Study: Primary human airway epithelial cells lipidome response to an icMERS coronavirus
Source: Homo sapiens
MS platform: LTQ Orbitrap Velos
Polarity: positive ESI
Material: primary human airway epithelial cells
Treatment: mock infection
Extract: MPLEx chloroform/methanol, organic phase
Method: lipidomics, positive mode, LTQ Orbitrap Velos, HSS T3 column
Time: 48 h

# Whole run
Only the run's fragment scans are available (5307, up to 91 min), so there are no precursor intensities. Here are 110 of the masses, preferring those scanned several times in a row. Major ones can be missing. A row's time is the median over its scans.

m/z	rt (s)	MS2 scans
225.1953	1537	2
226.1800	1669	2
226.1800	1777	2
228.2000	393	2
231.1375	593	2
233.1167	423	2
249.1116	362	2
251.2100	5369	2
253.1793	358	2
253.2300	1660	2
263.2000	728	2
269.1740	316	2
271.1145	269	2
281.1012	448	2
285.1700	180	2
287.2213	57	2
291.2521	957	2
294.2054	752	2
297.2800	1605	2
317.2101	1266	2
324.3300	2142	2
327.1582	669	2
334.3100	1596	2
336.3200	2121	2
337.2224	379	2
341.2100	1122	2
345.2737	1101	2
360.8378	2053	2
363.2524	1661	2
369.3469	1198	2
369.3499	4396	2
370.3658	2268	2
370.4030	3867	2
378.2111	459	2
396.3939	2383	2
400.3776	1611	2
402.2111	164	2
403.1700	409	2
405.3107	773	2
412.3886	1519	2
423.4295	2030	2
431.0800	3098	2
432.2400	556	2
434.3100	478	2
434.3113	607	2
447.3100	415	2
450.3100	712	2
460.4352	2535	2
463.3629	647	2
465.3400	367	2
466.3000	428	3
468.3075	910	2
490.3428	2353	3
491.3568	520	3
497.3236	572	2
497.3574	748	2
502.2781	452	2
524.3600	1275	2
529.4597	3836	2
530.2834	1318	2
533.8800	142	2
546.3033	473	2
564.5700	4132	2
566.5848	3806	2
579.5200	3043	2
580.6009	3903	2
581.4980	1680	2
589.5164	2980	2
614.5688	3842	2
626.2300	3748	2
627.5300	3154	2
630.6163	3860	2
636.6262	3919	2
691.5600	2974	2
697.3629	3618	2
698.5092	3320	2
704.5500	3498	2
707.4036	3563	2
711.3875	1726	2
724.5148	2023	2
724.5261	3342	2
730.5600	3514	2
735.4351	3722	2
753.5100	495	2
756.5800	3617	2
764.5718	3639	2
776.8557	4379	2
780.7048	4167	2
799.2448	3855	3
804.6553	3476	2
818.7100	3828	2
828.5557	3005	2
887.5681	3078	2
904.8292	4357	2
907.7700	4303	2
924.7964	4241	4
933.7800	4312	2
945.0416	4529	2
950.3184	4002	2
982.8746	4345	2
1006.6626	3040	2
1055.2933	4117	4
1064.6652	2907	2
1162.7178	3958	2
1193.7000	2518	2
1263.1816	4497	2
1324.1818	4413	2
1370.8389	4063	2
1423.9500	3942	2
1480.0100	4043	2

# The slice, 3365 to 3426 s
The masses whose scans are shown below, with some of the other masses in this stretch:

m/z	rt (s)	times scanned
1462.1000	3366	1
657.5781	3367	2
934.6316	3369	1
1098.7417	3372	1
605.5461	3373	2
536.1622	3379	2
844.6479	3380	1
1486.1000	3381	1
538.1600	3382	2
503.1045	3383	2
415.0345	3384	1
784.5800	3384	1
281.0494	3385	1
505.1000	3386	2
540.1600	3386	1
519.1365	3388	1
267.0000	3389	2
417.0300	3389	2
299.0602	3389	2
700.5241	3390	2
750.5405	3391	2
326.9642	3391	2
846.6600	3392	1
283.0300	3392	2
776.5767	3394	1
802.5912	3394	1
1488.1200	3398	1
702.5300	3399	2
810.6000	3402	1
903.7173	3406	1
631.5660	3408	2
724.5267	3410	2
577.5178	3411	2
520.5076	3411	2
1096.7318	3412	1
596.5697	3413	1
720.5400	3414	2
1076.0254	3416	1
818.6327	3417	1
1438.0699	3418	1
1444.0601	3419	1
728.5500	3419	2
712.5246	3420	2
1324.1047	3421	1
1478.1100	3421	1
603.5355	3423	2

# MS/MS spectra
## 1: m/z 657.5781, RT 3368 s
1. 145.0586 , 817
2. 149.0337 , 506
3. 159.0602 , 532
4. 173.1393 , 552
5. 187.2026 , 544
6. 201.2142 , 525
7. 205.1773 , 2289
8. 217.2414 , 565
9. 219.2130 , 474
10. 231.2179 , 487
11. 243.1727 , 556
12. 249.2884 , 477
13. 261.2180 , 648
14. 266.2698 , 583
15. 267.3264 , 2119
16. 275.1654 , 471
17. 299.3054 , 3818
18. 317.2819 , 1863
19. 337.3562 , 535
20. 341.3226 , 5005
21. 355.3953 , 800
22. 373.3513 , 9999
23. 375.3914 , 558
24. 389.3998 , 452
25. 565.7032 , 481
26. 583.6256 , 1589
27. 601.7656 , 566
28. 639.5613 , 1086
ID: Ion formula C43H77O4+; adduct and structure open. This scan alone may not settle the call. Some main peaks are unassigned, so the spectrum may be mixed.

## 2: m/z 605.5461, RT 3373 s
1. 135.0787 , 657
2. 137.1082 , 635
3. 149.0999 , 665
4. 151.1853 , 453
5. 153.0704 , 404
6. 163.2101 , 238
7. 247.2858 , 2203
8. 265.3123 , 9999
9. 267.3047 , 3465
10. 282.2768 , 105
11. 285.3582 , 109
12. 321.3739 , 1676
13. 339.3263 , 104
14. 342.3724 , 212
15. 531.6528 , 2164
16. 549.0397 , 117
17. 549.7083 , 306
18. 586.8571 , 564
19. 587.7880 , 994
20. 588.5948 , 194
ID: Ion formula C39H73O4+; adduct and structure open. This scan alone may not settle the call.

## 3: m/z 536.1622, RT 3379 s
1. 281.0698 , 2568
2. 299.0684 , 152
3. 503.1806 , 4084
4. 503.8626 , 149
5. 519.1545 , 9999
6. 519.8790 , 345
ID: Likely siloxane background ion. This scan alone may not settle the call. Confidence 0.93.

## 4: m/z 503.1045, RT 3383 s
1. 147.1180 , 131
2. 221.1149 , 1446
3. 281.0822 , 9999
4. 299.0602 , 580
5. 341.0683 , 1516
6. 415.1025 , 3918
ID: Likely siloxane background ion. This scan alone may not settle the call. Confidence 0.93.

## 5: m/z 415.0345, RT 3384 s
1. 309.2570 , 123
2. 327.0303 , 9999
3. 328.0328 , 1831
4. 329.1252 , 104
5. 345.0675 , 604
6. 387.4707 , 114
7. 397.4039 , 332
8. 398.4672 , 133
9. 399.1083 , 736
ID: Likely inorganic or metal-containing ion. This scan alone may not settle the call. Confidence 0.78.

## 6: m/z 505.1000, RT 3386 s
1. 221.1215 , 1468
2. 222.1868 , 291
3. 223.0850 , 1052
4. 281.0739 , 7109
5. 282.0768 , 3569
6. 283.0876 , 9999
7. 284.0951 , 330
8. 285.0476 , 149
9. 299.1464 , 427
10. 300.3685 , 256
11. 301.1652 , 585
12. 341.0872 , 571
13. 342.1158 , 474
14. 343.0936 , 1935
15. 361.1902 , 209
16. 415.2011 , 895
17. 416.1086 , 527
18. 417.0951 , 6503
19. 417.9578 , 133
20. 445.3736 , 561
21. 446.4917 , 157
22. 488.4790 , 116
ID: Likely siloxane background ion. This scan alone may not settle the call. Confidence 0.93.

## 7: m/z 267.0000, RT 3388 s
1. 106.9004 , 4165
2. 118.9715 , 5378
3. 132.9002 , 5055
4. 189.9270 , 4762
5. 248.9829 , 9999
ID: Likely inorganic or metal-containing ion. Confidence 0.65.

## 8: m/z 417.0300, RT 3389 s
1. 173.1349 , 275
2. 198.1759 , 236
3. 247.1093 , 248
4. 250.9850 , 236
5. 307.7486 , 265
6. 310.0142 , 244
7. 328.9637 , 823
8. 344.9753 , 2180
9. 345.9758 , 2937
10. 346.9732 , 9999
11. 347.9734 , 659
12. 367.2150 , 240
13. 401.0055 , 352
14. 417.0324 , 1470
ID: Likely inorganic or metal-containing ion. Confidence 0.80.

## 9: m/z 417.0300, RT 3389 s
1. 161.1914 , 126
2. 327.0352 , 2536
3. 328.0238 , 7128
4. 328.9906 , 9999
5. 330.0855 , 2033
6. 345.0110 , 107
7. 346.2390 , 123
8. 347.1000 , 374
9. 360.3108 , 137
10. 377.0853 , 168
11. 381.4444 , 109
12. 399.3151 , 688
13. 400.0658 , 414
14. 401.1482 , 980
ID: Likely inorganic or metal-containing ion. This scan alone may not settle the call. Confidence 0.77.

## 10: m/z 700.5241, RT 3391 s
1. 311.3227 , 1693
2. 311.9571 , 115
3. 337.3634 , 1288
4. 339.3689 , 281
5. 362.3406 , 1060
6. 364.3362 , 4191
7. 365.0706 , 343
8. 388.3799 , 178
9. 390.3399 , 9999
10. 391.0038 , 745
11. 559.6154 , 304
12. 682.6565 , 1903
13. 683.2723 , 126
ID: Ion C39H75NO7P+, likely [M+H]+ of C39H74NO7P; structure open. Confidence 0.92. Class: Glycerophospholipids. This scan alone may not settle the call.
Fragment ions: 362.3406 C24H44NO+

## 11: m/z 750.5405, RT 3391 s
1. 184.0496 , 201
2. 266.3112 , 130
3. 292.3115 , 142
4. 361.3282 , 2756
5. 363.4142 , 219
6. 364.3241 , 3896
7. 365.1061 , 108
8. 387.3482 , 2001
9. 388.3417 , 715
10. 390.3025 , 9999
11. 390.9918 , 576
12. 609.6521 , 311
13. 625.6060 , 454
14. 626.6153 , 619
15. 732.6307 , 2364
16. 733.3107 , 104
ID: Ion formula C43H77NO7P+; adduct and structure open. Confidence 0.98. Class: Glycerophospholipids. This scan alone may not settle the call.
Fragment ions: 388.3417 C22H46NO4+

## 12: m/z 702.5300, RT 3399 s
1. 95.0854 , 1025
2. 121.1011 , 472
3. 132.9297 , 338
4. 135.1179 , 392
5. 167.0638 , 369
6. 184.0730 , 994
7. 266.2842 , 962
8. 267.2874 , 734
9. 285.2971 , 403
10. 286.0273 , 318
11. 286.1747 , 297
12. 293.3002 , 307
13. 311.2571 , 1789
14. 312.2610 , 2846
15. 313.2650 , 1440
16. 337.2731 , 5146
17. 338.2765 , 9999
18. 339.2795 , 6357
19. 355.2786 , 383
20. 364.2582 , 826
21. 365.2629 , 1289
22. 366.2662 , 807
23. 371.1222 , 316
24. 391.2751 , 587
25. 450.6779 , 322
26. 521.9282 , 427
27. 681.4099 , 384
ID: Ion formula probably C39H75NO7P+. What was isolated is the M+2 isotope of that ion. Confidence 0.64.

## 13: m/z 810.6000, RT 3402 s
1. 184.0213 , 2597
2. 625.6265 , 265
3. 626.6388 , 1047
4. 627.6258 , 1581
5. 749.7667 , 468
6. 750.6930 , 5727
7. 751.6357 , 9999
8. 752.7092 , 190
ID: Ion formula C46H85NO8P+; adduct and structure open. This scan alone may not settle the call.

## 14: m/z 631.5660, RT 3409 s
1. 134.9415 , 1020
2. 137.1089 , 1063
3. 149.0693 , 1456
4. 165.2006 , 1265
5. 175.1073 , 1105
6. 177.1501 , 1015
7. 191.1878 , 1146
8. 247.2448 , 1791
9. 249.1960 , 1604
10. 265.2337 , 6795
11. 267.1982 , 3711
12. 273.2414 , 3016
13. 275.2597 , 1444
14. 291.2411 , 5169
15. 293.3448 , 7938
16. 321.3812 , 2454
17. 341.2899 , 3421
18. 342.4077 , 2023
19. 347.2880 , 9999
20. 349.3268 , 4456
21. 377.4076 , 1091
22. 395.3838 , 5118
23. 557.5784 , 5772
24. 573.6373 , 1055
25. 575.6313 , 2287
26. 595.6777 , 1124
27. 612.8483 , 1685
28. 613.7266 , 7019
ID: Ion formula C41H75O4+; adduct and structure open. This scan alone may not settle the call. Some main peaks are unassigned, so the spectrum may be mixed.

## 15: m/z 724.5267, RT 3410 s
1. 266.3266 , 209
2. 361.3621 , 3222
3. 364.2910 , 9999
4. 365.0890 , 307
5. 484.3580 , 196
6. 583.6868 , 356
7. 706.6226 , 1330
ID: Ion formula C41H75NO7P+; adduct and structure open. This scan alone may not settle the call.

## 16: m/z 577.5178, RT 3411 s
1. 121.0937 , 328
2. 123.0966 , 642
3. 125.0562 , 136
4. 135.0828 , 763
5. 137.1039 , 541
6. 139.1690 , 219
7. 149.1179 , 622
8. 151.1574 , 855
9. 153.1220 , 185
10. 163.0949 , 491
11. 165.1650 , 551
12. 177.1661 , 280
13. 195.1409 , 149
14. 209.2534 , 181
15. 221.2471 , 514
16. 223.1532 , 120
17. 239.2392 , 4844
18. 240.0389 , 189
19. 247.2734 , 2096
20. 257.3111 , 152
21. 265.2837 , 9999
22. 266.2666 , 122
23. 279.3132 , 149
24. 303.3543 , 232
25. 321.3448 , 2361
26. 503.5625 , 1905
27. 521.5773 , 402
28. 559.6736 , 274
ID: Ion formula C37H69O4+; adduct and structure open. This scan alone may not settle the call.

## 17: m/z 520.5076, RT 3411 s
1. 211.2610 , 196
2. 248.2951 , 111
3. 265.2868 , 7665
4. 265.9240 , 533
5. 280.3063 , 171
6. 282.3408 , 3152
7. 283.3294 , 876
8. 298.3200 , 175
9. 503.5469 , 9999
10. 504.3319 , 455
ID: Ion formula C34H66NO2+; adduct and structure open. This scan alone may not settle the call. Some main peaks are unassigned, so the spectrum may be mixed.

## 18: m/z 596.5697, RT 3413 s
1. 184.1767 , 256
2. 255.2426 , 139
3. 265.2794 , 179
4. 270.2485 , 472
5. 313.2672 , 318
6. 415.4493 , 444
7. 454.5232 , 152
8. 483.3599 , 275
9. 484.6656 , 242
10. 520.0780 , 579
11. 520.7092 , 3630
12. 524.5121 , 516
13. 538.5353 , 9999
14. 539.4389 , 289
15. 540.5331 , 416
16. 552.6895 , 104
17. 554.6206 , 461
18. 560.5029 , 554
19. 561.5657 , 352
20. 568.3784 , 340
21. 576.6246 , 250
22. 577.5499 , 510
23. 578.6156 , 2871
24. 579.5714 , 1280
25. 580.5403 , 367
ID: Likely inorganic or metal-containing ion. Confidence 0.65.

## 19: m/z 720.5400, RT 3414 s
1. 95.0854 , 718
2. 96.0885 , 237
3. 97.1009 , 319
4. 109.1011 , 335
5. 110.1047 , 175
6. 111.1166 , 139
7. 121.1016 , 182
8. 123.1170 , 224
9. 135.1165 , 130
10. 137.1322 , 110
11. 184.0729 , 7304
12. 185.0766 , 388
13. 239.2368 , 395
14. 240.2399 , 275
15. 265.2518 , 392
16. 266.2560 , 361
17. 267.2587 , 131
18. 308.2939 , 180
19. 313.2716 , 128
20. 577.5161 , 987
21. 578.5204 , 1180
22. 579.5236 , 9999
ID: Neutral losses: C2H8NO4P to 579.5236. By mass alone: 95.0854 C7H11+. Formula: undetermined. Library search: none.

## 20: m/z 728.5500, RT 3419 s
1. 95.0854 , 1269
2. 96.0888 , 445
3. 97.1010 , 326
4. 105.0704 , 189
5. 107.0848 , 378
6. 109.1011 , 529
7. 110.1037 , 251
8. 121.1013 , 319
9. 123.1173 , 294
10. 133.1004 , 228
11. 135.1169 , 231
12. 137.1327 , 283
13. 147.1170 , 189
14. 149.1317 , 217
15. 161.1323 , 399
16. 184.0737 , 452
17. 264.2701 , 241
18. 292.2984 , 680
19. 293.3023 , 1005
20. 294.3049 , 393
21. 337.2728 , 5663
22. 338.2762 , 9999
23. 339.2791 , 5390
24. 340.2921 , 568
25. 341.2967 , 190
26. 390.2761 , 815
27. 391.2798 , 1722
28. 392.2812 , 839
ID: By mass alone: 109.1011 C8H13+, 95.0854 C7H11+. Formula: undetermined. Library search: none.

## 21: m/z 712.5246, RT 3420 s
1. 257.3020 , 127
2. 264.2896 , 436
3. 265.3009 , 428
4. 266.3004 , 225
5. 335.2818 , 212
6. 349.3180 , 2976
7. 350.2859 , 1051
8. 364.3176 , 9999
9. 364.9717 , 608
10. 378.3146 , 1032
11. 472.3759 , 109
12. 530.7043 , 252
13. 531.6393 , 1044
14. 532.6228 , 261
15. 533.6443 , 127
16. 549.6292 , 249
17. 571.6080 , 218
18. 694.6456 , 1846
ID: Ion formula C40H75NO7P+; adduct and structure open. This scan alone may not settle the call.

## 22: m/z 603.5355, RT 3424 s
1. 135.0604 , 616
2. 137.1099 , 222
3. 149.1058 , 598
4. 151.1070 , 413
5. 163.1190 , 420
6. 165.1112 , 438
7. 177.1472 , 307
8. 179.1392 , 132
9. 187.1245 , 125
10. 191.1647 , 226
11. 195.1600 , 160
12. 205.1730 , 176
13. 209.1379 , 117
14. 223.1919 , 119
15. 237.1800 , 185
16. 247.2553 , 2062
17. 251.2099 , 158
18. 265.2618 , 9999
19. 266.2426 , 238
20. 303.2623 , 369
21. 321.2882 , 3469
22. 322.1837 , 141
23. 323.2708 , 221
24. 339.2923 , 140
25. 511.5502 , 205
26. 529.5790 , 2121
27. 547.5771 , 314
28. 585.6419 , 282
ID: Ion formula C39H71O4+; adduct and structure open. This scan alone may not settle the call. Some main peaks are unassigned, so the spectrum may be mixed.

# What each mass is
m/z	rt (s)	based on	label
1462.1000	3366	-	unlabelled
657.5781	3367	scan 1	probably C43H77O4+ (the spectrum may be mixed)
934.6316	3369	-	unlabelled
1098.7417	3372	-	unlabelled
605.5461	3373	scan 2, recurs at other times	probably C39H73O4+ (perhaps background, or a peak's tail)
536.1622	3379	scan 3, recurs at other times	probably a siloxane background ion (perhaps background, or a peak's tail)
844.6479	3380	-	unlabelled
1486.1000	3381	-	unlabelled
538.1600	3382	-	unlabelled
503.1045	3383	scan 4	probably a siloxane background ion
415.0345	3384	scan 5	probably an inorganic or metal-containing ion
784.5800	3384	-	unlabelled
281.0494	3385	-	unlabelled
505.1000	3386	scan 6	probably a siloxane background ion
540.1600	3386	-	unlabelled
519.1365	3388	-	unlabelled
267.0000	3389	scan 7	probably an inorganic or metal-containing ion
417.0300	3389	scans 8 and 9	probably an inorganic or metal-containing ion
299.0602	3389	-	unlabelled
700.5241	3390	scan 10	probably C39H74NO7P [M+H]+
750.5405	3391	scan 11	probably C43H77NO7P+
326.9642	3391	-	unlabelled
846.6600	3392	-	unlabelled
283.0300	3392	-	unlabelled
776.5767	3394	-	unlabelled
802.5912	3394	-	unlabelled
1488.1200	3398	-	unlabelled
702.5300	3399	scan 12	perhaps an isotope peak of C39H75NO7P+
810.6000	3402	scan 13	probably C46H85NO8P+
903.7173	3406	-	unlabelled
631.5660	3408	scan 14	probably C41H75O4+ (the spectrum may be mixed)
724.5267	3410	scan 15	probably C41H75NO7P+
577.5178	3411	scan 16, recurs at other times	probably C37H69O4+ (perhaps background, or a peak's tail)
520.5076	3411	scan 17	probably C34H66NO2+ (the spectrum may be mixed)
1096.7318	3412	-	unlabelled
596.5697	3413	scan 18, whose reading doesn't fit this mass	unlabelled
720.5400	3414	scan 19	unlabelled
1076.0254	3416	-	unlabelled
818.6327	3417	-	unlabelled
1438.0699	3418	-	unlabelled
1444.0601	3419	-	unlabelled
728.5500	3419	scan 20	unlabelled
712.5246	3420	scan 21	probably C40H75NO7P+
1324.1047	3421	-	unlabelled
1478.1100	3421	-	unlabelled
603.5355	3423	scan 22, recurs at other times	probably C39H71O4+ (the spectrum may be mixed) (perhaps background, or a peak's tail)